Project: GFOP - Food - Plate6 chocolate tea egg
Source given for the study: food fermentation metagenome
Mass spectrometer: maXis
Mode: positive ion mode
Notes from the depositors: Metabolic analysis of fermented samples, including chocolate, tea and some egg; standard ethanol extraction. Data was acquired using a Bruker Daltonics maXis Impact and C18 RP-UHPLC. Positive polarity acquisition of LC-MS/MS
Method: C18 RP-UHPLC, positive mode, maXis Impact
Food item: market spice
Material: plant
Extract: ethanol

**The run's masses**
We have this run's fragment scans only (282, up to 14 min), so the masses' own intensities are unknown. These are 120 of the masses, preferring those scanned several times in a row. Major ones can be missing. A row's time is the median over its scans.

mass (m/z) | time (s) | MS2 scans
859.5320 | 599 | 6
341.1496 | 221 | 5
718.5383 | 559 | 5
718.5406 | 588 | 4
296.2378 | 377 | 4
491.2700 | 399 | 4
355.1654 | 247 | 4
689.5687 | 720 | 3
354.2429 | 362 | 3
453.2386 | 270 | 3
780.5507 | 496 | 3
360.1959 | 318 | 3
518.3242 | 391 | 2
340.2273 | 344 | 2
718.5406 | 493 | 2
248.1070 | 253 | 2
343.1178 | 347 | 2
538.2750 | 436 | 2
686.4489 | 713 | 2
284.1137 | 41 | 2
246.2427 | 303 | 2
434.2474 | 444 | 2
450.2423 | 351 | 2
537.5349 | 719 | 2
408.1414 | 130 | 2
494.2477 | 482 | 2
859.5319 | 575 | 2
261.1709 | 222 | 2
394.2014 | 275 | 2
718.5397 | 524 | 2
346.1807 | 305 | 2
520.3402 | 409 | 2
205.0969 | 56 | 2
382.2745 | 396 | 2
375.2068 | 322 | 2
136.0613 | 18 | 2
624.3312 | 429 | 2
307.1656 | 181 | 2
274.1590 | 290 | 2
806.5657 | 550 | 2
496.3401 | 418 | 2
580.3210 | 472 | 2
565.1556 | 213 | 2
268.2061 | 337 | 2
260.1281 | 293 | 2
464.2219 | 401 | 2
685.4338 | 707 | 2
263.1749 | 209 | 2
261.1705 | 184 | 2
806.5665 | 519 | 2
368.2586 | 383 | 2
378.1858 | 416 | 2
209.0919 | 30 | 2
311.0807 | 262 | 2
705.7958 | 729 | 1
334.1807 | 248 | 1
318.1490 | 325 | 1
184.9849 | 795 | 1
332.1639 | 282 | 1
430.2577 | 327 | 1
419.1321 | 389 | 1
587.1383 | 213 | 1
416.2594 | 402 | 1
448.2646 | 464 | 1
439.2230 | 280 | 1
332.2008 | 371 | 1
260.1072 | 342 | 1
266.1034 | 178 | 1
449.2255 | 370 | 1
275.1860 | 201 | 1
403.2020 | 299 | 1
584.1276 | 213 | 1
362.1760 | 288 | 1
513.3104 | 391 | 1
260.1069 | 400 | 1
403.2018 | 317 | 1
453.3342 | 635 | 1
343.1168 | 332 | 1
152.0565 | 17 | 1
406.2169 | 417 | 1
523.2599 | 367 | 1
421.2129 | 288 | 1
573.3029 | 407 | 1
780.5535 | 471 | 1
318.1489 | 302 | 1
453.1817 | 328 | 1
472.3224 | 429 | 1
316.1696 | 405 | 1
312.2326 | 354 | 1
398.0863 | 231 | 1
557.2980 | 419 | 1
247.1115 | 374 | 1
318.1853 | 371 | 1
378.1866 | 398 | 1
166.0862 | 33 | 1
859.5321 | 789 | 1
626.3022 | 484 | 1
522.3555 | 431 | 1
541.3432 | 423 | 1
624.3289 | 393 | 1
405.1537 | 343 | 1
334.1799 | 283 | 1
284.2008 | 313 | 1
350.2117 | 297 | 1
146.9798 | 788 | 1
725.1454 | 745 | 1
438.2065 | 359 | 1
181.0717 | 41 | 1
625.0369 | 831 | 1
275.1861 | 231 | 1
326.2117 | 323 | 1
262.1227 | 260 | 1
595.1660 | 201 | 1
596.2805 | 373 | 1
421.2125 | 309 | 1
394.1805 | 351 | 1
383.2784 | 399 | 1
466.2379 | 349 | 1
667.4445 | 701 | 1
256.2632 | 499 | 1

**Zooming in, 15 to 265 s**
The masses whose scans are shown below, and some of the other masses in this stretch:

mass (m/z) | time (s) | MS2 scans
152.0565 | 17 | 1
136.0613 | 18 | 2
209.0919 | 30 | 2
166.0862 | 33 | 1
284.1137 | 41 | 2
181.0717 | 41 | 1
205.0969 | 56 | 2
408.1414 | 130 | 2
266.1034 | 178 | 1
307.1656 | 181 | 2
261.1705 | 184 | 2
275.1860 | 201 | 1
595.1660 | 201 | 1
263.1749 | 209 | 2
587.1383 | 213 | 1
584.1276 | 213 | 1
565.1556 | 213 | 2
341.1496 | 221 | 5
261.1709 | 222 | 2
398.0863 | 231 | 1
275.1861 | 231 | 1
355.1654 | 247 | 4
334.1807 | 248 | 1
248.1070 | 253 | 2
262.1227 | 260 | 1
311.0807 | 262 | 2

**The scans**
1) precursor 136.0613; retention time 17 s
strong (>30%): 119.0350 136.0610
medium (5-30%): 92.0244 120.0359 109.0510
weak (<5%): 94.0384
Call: The ion is C5H6N5+.
Peaks:
m/z 136.0610 C5H6N5+ precursor
m/z 119.0350 C5H3N4+ (NH3 lost)
m/z 109.0510 C4H5N4+ (HCN lost)
m/z 92.0244 C4H2N3+ (CH4N2 lost)

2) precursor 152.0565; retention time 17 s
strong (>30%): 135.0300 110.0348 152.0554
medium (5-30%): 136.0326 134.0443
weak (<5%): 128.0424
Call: The ion is C5H6N5O+. Class: Imidazopyrimidines.
Peaks:
m/z 152.0554 C5H6N5O+ precursor
m/z 135.0300 C5H3N4O+ (NH3 lost)
m/z 110.0348 C4H4N3O+ (CH2N2 lost)

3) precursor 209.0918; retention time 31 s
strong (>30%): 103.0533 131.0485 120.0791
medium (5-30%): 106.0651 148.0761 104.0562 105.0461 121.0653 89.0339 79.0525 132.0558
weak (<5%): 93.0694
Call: The ion is C10H13N2O3+.
Peaks:
m/z 148.0761 C9H10NO+ (CH3NO2 lost)
m/z 131.0485 C9H7O+ (CH6N2O2 lost)
m/z 121.0653 C8H9O+ (C2H4N2O2 lost)
m/z 106.0651 C7H8N+ (C3H5NO3 lost)
m/z 103.0533 C8H7+ (C2H6N2O3 lost)
m/z 93.0694 C7H9+ (C3H4N2O3 lost)
m/z 89.0339 C2H5N2O2+ (C8H8O lost)

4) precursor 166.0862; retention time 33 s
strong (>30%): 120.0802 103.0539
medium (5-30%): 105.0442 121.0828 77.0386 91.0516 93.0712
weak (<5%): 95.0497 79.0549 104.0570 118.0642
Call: [M+H]+, C9H11NO2, NC(Cc1ccccc1)C(=O)O, Phenylalanine [level 2]. Belongs to Carboxylic acids and derivatives.
Peaks:
m/z 120.0802 C8H10N+ phenylalanine immonium
m/z 118.0642 C8H8N+ (CH4O2 lost)
m/z 103.0539 C8H7+ (CH5NO2 lost)
m/z 95.0497 C6H7O+ (C3H5NO lost)
m/z 79.0549 C6H7+ (*c1ccccc1)

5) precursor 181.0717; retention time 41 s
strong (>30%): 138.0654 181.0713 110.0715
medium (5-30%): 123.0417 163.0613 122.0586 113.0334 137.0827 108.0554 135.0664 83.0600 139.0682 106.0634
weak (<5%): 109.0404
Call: Neutral formula C7H8N4O2 ([M+H]+); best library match Theobromine, SMILES Cn1cnc2c1c(=O)[nH]c(=O)n2C. Compound class: Organoheterocyclic compounds / Imidazopyrimidines.
Peaks:
m/z 181.0713 C7H9N4O2+ precursor
m/z 163.0613 C7H7N4O+ (H2O lost)
m/z 138.0654 C6H8N3O+ (HNCO lost)
m/z 137.0827 C6H9N4+ (CO2 lost)
m/z 135.0664 C6H7N4+ (CH2O2 lost)
m/z 123.0417 C5H5N3O+•
m/z 122.0586 C5H6N4+•
m/z 113.0334 C4H5N2O2+ (C3H4N2 lost)
m/z 110.0715 C5H8N3+ (C2HNO2 lost)
m/z 108.0554 C5H6N3+ (C2H3NO2 lost)
m/z 83.0600 C4H7N2+ (C3H2N2O2 lost)

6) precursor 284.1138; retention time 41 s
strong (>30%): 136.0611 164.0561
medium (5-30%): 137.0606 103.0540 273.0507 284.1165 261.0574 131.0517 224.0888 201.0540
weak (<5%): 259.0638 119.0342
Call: Fragments with one fitting formula: 103.0540 C8H7+.

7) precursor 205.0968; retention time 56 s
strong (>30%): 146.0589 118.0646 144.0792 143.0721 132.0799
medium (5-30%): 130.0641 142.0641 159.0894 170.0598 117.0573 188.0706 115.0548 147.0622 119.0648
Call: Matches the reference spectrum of Tryptophan. Formula C11H12N2O2, ion [M+H]+, structure NC(Cc1c[nH]c2ccccc12)C(=O)O. Belongs to Indoles and derivatives.
Peaks:
m/z 188.0706 C11H10NO2+ (NH3 lost)
m/z 170.0598 C11H8NO+ (H2O + NH3 lost)
m/z 146.0589 C9H8NO+ (C2H5NO lost)
m/z 143.0721 C10H9N+•
m/z 142.0641 C10H8N+ (CH5NO2 lost)
m/z 132.0799 C9H10N+ (*Cc1c[nH]c2ccccc12)
m/z 130.0641 C9H8N+ indolylmethyl (quinolinium)
m/z 118.0646 C8H8N+ (*c1c[nH]c2ccccc12)
m/z 117.0573 C8H7N+•
m/z 115.0548 C9H7+ (C2H6N2O2 lost)

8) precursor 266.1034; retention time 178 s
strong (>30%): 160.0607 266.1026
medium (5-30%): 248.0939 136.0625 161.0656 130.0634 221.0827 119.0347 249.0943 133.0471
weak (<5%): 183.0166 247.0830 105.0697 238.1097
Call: Ion formula probably C14H12N5O+.
Possible structures for C14H11N5O [M+H]+ (probability):
3-(6-aminopurin-9-yl)-1-phenylprop-2-en-1-one, Nc1ncnc2c1ncn2C=CC(=O)c1ccccc1 0.48
other 0.52
Peaks:
m/z 266.1026 C14H12N5O+ precursor
m/z 221.0827 C13H9N4+ (CH3NO lost)
m/z 160.0607 C7H6N5+ (C7H6O lost)
m/z 136.0625 C7H8N2O+•
m/z 119.0347 C5H3N4+ (C9H9NO lost)

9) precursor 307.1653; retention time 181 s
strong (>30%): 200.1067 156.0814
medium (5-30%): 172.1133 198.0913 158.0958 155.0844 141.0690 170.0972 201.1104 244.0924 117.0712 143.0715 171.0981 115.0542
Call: Fragments with one fitting formula: 158.0958 C11H12N+, 155.0844 C12H11+, 141.0690 C11H9+, 115.0542 C9H7+.

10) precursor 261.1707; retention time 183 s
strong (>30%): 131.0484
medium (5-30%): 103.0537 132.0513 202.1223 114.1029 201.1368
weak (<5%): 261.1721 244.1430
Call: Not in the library, but it fragments like Coumaroyl agmatine (NC(N)=NCCCCNC(=O)C=Cc1ccc(O)cc1) offset by -15.9949 = -O. Likely C14H20N4O, observed as [M+H]+. Most simply one oxygen fewer (a deoxy form), position undetermined.
Peaks:
m/z 261.1721 C14H21N4O+ precursor
m/z 244.1430 C14H18N3O+ (NH3 lost)
m/z 202.1223 C13H16NO+ (CH5N3 lost)
m/z 131.0484 C9H7O+ (C5H14N4 lost)
m/z 114.1029 C5H12N3+ (C9H9NO lost)
m/z 103.0537 C8H7+ (C6H14N4O lost)

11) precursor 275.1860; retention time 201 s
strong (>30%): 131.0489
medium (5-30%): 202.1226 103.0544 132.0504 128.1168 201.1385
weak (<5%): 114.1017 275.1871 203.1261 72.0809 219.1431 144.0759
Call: Likely formula C15H22N4O ([M+H]+, ion C15H23N4O+).
Possible structures for C15H22N4O [M+H]+ (probability):
CNC(=N)NCCCCNC(=O)C=Cc1ccccc1 (in silico) 0.22
other 0.78
Peaks:
m/z 275.1871 C15H23N4O+ precursor
m/z 202.1226 C13H16NO+ (C2H7N3 lost)
m/z 201.1385 C13H17N2+ (C2H6N2O lost)
m/z 131.0489 C9H7O+ (C6H16N4 lost)
m/z 114.1017 C5H12N3+ (C10H11NO lost)
m/z 103.0544 C8H7+ (C7H16N4O lost)

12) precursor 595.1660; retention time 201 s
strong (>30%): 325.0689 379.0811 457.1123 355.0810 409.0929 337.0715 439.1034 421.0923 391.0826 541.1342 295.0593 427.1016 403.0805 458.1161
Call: [M+H]+ of Vicenin 2 (C27H30O15); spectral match. O=c1cc(-c2ccc(O)cc2)oc2c(C3OC(CO)C(O)C(O)C3O)c(O)c(C3OC(CO)C(O)C(O)C3O)c(O)c12 The spectrum does not separate it from 5,7-dihydroxy-3-(4-hydroxyphenyl)-6,8-bis[3,4,5-trihydroxy-6-(hydroxymethyl)oxan-2-yl]chromen-4-one (O=c1c(-c2ccc(O)cc2)coc2c(C3OC(CO)C(O)C(O)C3O)c(O)c(C3OC(CO)C(O)C(O)C3O)c(O)c12). Class: Flavonoids.
Peaks:
m/z 541.1342 C27H25O12+ (3 H2O lost)
m/z 457.1123 C23H21O10+ (C4H10O5 lost)
m/z 427.1016 C22H19O9+ (C5H12O6 lost)
m/z 355.0810 C19H15O7+
m/z 337.0715 C19H13O6+
m/z 325.0689 C18H13O6+
m/z 295.0593 C17H11O5+

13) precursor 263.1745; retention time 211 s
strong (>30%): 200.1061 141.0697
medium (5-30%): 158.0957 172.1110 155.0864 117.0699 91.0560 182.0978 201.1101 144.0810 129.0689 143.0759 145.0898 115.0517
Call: Ion formula probably C15H23N2O2+.
Possible structures for C15H22N2O2 [M+H]+ (probability):
Mepindolol, Cc1cc2c(OCC(O)CNC(C)C)cccc2[nH]1 0.16
other 0.84
Peaks:
m/z 200.1061 C13H14NO+
m/z 172.1110 C12H14N+ (C3H9NO2 lost)
m/z 158.0957 C11H12N+ (C4H11NO2 lost)
m/z 144.0810 C10H10N+ (C5H13NO2 lost)
m/z 141.0697 C11H9+
m/z 129.0689 C10H9+ (C5H14N2O2 lost)
m/z 117.0699 C9H9+ (C6H14N2O2 lost)

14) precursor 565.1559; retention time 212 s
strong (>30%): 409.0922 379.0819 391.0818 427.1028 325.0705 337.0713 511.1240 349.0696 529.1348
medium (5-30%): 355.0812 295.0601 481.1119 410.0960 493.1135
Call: The ion is C26H29O14+.

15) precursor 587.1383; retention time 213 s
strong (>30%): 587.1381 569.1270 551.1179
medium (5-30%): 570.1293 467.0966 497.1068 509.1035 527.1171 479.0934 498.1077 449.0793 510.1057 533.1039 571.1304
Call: Likely Schaftoside, O=c1cc(-c2ccc(O)cc2)oc2c(C3OCC(O)C(O)C3O)c(O)c(C3OC(CO)C(O)C(O)C3O)c(O)c12 or a close isomer (C26H28O14, [M+Na]+).
Possible structures for C26H28O14 [M+Na]+ (probability):
Schaftoside, O=c1cc(-c2ccc(O)cc2)oc2c(C3OCC(O)C(O)C3O)c(O)c(C3OC(CO)C(O)C(O)C3O)c(O)c12 0.11
Apigenin 6-C-glucoside 8-C-arabinoside, O=c1cc(-c2ccc(O)cc2)oc2c(C3OC(CO)C(O)C3O)c(O)c(C3OC(CO)C(O)C(O)C3O)c(O)c12 0.06
Isoschaftoside, O=c1cc(-c2ccc(O)cc2)oc2c(C3OC(CO)C(O)C(O)C3O)c(O)c(C3OCC(O)C(O)C3O)c(O)c12 0.05
other 0.78
Peaks:
m/z 587.1381 C26H28NaO14+ precursor
m/z 569.1270 C26H26NaO13+ (H2O lost)
m/z 509.1035 C24H22NaO11+ (C2H6O3 lost)
m/z 497.1068 C25H21O11+
m/z 467.0966 C24H19O10+

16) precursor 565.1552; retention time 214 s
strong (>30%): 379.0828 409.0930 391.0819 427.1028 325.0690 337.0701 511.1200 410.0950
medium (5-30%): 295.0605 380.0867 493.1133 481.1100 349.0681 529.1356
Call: Comes out with scan 15, and the two masses fit one molecule, C26H28O14, as [M+Na]+ there and [M+H]+ here. The ion is then C26H29O14+.

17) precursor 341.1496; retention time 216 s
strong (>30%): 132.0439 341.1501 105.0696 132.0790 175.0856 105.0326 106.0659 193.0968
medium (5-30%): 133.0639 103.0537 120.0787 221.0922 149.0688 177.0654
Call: Likely formula C19H20N2O4 ([M+H]+, ion C19H21N2O4+).
Peaks:
m/z 341.1501 C19H21N2O4+ precursor
m/z 221.0922 C11H13N2O3+ (C8H8O lost)
m/z 193.0968 C10H13N2O2+ (C9H8O2 lost)
m/z 177.0654 C9H9N2O2+ (C10H12O2 lost)
m/z 175.0856 C10H11N2O+ (C9H10O3 lost)
m/z 133.0639 C9H9O+
m/z 132.0439 C8H6NO+
m/z 105.0696 C8H9+
m/z 105.0326 C7H5O+
m/z 103.0537 C8H7+

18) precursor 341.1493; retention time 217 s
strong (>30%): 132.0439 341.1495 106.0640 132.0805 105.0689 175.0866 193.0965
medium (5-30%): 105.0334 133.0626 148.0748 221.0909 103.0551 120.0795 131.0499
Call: Likely formula C19H20N2O4 ([M+H]+, ion C19H21N2O4+).
Peaks:
m/z 341.1495 C19H21N2O4+ precursor
m/z 221.0909 C11H13N2O3+ (C8H8O lost)
m/z 193.0965 C10H13N2O2+ (C9H8O2 lost)
m/z 175.0866 C10H11N2O+ (C9H10O3 lost)
m/z 148.0748 C9H10NO+ (C10H11NO3 lost)
m/z 132.0805 C9H10N+
m/z 132.0439 C8H6NO+
m/z 120.0795 C8H10N+
m/z 106.0640 C7H8N+
m/z 105.0689 C8H9+
m/z 105.0334 C7H5O+

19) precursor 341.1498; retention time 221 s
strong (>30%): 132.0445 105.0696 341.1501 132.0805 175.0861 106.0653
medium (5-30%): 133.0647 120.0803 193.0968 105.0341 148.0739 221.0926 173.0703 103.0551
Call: Likely formula C19H20N2O4 ([M+H]+, ion C19H21N2O4+).
Peaks:
m/z 341.1501 C19H21N2O4+ precursor
m/z 221.0926 C11H13N2O3+ (C8H8O lost)
m/z 193.0968 C10H13N2O2+ (C9H8O2 lost)
m/z 175.0861 C10H11N2O+ (C9H10O3 lost)
m/z 173.0703 C10H9N2O+ (C9H12O3 lost)
m/z 133.0647 C9H9O+
m/z 132.0805 C9H10N+
m/z 132.0445 C8H6NO+
m/z 120.0803 C8H10N+
m/z 106.0653 C7H8N+
m/z 105.0696 C8H9+
m/z 105.0341 C7H5O+

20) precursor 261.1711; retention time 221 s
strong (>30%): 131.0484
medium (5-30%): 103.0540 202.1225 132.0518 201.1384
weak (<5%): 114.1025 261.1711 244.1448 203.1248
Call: Likely formula C14H20N4O ([M+H]+, ion C14H21N4O+). Class: Cinnamic acids and derivatives.
Possible structures for C14H20N4O [M+H]+ (probability):
N-[4-(diaminomethylideneamino)butyl]-3-phenylprop-2-enamide, N=C(N)NCCCCNC(=O)C=Cc1ccccc1 (in silico) 0.23
other 0.77
Peaks:
m/z 261.1711 C14H21N4O+ precursor
m/z 202.1225 C13H16NO+ (CH5N3 lost)
m/z 201.1384 C13H17N2+ (CH4N2O lost)
m/z 131.0484 C9H7O+ (C5H14N4 lost)
m/z 114.1025 C5H12N3+ (C9H9NO lost)
m/z 103.0540 C8H7+ (C6H14N4O lost)

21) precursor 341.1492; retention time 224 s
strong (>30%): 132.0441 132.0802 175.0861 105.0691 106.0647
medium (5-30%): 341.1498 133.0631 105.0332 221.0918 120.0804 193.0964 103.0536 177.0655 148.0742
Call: Likely formula C19H20N2O4 ([M+H]+, ion C19H21N2O4+).
Peaks:
m/z 341.1498 C19H21N2O4+ precursor
m/z 221.0918 C11H13N2O3+ (C8H8O lost)
m/z 193.0964 C10H13N2O2+ (C9H8O2 lost)
m/z 177.0655 C9H9N2O2+ (C10H12O2 lost)
m/z 175.0861 C10H11N2O+ (C9H10O3 lost)
m/z 132.0802 C9H10N+
m/z 132.0441 C8H6NO+
m/z 120.0804 C8H10N+
m/z 106.0647 C7H8N+
m/z 105.0691 C8H9+
m/z 105.0332 C7H5O+
m/z 103.0536 C8H7+

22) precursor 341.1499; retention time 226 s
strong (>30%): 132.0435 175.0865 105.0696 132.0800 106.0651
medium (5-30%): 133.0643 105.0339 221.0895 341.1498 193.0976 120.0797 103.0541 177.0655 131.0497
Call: Likely formula C19H20N2O4 ([M+H]+, ion C19H21N2O4+).
Peaks:
m/z 341.1498 C19H21N2O4+ precursor
m/z 193.0976 C10H13N2O2+ (C9H8O2 lost)
m/z 177.0655 C9H9N2O2+ (C10H12O2 lost)
m/z 175.0865 C10H11N2O+ (C9H10O3 lost)
m/z 133.0643 C9H9O+
m/z 132.0800 C9H10N+
m/z 132.0435 C8H6NO+
m/z 131.0497 C9H7O+
m/z 120.0797 C8H10N+
m/z 106.0651 C7H8N+
m/z 105.0696 C8H9+
m/z 105.0339 C7H5O+
m/z 103.0541 C8H7+

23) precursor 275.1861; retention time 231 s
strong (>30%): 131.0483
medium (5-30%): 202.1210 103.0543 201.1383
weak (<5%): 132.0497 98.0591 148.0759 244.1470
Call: Likely formula C15H22N4O ([M+H]+, ion C15H23N4O+).
Possible structures for C15H22N4O [M+H]+ (probability):
CNC(=N)NCCCCNC(=O)C=Cc1ccccc1 (in silico) 0.22
other 0.78
Peaks:
m/z 201.1383 C13H17N2+ (C2H6N2O lost)
m/z 131.0483 C9H7O+ (C6H16N4 lost)
m/z 103.0543 C8H7+ (C7H16N4O lost)

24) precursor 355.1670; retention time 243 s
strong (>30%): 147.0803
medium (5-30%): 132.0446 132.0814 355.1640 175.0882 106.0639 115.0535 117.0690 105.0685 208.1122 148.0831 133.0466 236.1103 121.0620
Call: Likely formula C20H22N2O4 ([M+H]+, ion C20H23N2O4+).
Peaks:
m/z 355.1640 C20H23N2O4+ precursor
m/z 208.1122 C15H14N+ (C5H9NO4 lost)
m/z 147.0803 C10H11O+
m/z 132.0814 C9H10N+
m/z 132.0446 C8H6NO+
m/z 117.0690 C9H9+
m/z 115.0535 C9H7+
m/z 106.0639 C7H8N+

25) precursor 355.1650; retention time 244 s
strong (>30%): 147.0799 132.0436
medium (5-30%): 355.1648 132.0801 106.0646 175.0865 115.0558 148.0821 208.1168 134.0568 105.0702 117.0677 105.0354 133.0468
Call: Likely formula C20H22N2O4 ([M+H]+, ion C20H23N2O4+).
Peaks:
m/z 355.1648 C20H23N2O4+ precursor
m/z 175.0865 C10H11N2O+ (C10H12O3 lost)
m/z 147.0799 C10H11O+
m/z 132.0801 C9H10N+
m/z 132.0436 C8H6NO+
m/z 106.0646 C7H8N+
m/z 105.0702 C8H9+

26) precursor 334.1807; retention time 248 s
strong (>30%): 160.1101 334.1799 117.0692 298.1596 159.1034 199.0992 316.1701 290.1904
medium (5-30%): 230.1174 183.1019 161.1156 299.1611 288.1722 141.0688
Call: Mass differences fit H2O to 316.1701, 2 H2O to 298.1596, CO2 to 290.1904. Fragments with one fitting formula: 141.0688 C11H9+, 117.0692 C9H9+.

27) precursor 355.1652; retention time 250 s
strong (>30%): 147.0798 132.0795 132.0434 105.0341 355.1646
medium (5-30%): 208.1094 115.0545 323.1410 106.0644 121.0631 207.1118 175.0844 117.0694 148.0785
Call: Likely formula C20H22N2O4 ([M+H]+, ion C20H23N2O4+).
Peaks:
m/z 355.1646 C20H23N2O4+ precursor
m/z 208.1094 C12H16O3+•
m/z 207.1118 C11H15N2O2+ (C9H8O2 lost)
m/z 147.0798 C10H11O+
m/z 132.0795 C9H10N+
m/z 132.0434 C8H6NO+
m/z 117.0694 C9H9+
m/z 115.0545 C9H7+
m/z 106.0644 C7H8N+
m/z 105.0341 C7H5O+

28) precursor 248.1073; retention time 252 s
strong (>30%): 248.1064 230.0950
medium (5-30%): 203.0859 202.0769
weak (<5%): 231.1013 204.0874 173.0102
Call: Likely formula C17H13NO ([M+H]+, ion C17H14NO+).
Peaks:
m/z 248.1064 C17H14NO+ precursor
m/z 230.0950 C17H12N+ (H2O lost)
m/z 203.0859 C16H11+ (CH3NO lost)
m/z 202.0769 C16H10+•

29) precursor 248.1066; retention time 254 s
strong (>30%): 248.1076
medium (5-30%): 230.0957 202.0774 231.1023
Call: Likely formula C17H13NO ([M+H]+, ion C17H14NO+).
Peaks:
m/z 248.1076 C17H14NO+ precursor
m/z 231.1023 C17H13N+•
m/z 230.0957 C17H12N+ (H2O lost)
m/z 202.0774 C16H10+•

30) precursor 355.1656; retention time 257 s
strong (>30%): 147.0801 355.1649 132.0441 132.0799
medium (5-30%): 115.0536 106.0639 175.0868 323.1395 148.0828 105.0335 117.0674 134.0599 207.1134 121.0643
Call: Likely formula C20H22N2O4 ([M+H]+, ion C20H23N2O4+).
Peaks:
m/z 355.1649 C20H23N2O4+ precursor
m/z 323.1395 C19H19N2O3+ (CH4O lost)
m/z 175.0868 C10H11N2O+ (C10H12O3 lost)
m/z 147.0801 C10H11O+
m/z 134.0599 C8H8NO+
m/z 132.0799 C9H10N+
m/z 132.0441 C8H6NO+
m/z 121.0643 C8H9O+
m/z 115.0536 C9H7+
m/z 106.0639 C7H8N+
m/z 105.0335 C7H5O+

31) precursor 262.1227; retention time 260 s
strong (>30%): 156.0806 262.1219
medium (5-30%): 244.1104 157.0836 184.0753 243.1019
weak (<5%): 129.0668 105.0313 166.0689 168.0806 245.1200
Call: Likely formula C18H15NO ([M+H]+, ion C18H16NO+).
Possible structures for C18H15NO [M+H]+ (probability):
4-amino-2,6-diphenylphenol, Nc1cc(-c2ccccc2)c(O)c(-c2ccccc2)c1 0.16
3-(2-methyl-1H-indol-3-yl)-1-phenylprop-2-en-1-one, Cc1[nH]c2ccccc2c1C=CC(=O)c1ccccc1 0.08
3-(1-methylindol-3-yl)-1-phenylprop-2-en-1-one, Cn1cc(C=CC(=O)c2ccccc2)c2ccccc21 0.05
other 0.71
Peaks:
m/z 262.1219 C18H16NO+ precursor
m/z 244.1104 C18H14N+ (H2O lost)
m/z 184.0753 C12H10NO+ (C6H6 lost)
m/z 156.0806 C11H10N+ (C7H6O lost)

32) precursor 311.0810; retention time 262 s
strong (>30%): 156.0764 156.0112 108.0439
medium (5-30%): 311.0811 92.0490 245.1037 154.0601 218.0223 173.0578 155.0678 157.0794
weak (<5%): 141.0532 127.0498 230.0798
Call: [M+H]+ of C12H14N4O4S, probably Sulfadimethoxine, COc1cc(NS(=O)(=O)c2ccc(N)cc2)nc(OC)n1. Class: Benzene and substituted derivatives.
Possible structures for C12H14N4O4S [M+H]+ (probability):
Sulfadimethoxine, COc1cc(NS(=O)(=O)c2ccc(N)cc2)nc(OC)n1 0.79
sulphamoprine, COc1cc(OC)nc(NS(=O)(=O)c2ccc(N)cc2)n1 0.09
Sulfadoxine, COc1ncnc(NS(=O)(=O)c2ccc(N)cc2)c1OC 0.05
other 0.07
Peaks:
m/z 311.0811 C12H15N4O4S+ precursor
m/z 245.1037 C12H13N4O2+ (H2O2S lost)
m/z 218.0223 C6H8N3O4S+ (*S(=O)(=O)Nc1cc(OC)nc(OC)n1)
m/z 156.0764 C6H10N3O2+ (*Nc1cc(OC)nc(OC)n1)
m/z 156.0112 C6H6NO2S+ (*S(=O)(=O)c1ccc(N)cc1)
m/z 154.0601 C6H8N3O2+ (*Nc1cc(OC)nc(OC)n1)
m/z 108.0439 C6H6NO+
m/z 92.0490 C6H6N+ (*c1ccc(N)cc1)

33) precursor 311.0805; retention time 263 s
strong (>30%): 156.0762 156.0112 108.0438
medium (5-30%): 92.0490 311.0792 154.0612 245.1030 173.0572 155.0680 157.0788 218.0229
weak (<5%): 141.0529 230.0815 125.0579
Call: [M+H]+ of C12H14N4O4S, probably Sulfadimethoxine, COc1cc(NS(=O)(=O)c2ccc(N)cc2)nc(OC)n1. Class: Benzene and substituted derivatives.
Possible structures for C12H14N4O4S [M+H]+ (probability):
Sulfadimethoxine, COc1cc(NS(=O)(=O)c2ccc(N)cc2)nc(OC)n1 0.79
sulphamoprine, COc1cc(OC)nc(NS(=O)(=O)c2ccc(N)cc2)n1 0.09
Sulfadoxine, COc1ncnc(NS(=O)(=O)c2ccc(N)cc2)c1OC 0.05
other 0.07
Peaks:
m/z 311.0792 C12H15N4O4S+ precursor
m/z 245.1030 C12H13N4O2+ (H2O2S lost)
m/z 218.0229 C6H8N3O4S+ (*S(=O)(=O)Nc1cc(OC)nc(OC)n1)
m/z 156.0762 C6H10N3O2+ (*Nc1cc(OC)nc(OC)n1)
m/z 156.0112 C6H6NO2S+ (*S(=O)(=O)c1ccc(N)cc1)
m/z 154.0612 C6H8N3O2+ (*Nc1cc(OC)nc(OC)n1)
m/z 108.0438 C6H6NO+
m/z 92.0490 C6H6N+ (*c1ccc(N)cc1)

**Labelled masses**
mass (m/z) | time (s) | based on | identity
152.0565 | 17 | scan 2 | C5H6N5O+
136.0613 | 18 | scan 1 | C5H6N5+
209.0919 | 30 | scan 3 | C10H13N2O3+
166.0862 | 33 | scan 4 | putatively Phenylalanine, C9H11NO2 [M+H]+
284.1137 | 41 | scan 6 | unknown
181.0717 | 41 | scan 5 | putatively Theobromine, C7H8N4O2 [M+H]+
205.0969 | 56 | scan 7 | putatively Tryptophan, C11H12N2O2 [M+H]+
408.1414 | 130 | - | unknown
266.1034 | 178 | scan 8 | tentatively C14H12N5O+
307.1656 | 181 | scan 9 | unknown
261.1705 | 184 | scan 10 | probably C14H20N4O [M+H]+
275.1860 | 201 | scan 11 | probably C15H22N4O [M+H]+
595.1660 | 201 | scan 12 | putatively Vicenin 2 or an isomer, C27H30O15 [M+H]+
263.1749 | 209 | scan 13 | tentatively C15H23N2O2+
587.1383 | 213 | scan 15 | likely Schaftoside or an isomer, C26H28O14 [M+Na]+
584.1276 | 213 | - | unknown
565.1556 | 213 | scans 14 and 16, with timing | probably [M+H]+ of the molecule that gives 587.1383 (likely Schaftoside or an isomer)
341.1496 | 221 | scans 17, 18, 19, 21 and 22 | probably C19H20N2O4 [M+H]+
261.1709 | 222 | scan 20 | probably C14H20N4O [M+H]+
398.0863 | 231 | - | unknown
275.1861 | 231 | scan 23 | probably C15H22N4O [M+H]+
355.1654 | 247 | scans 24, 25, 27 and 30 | probably C20H22N2O4 [M+H]+
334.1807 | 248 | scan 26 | unknown
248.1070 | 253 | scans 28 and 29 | probably C17H13NO [M+H]+
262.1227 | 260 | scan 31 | probably C18H15NO [M+H]+
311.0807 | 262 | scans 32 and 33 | likely Sulfadimethoxine, C12H14N4O4S [M+H]+, often an added standard

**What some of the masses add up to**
- At 213 s, 2 masses probably come from one molecule, likely Schaftoside or an isomer (C26H28O14): 587.1383 [M+Na]+ and 565.1556 [M+H]+.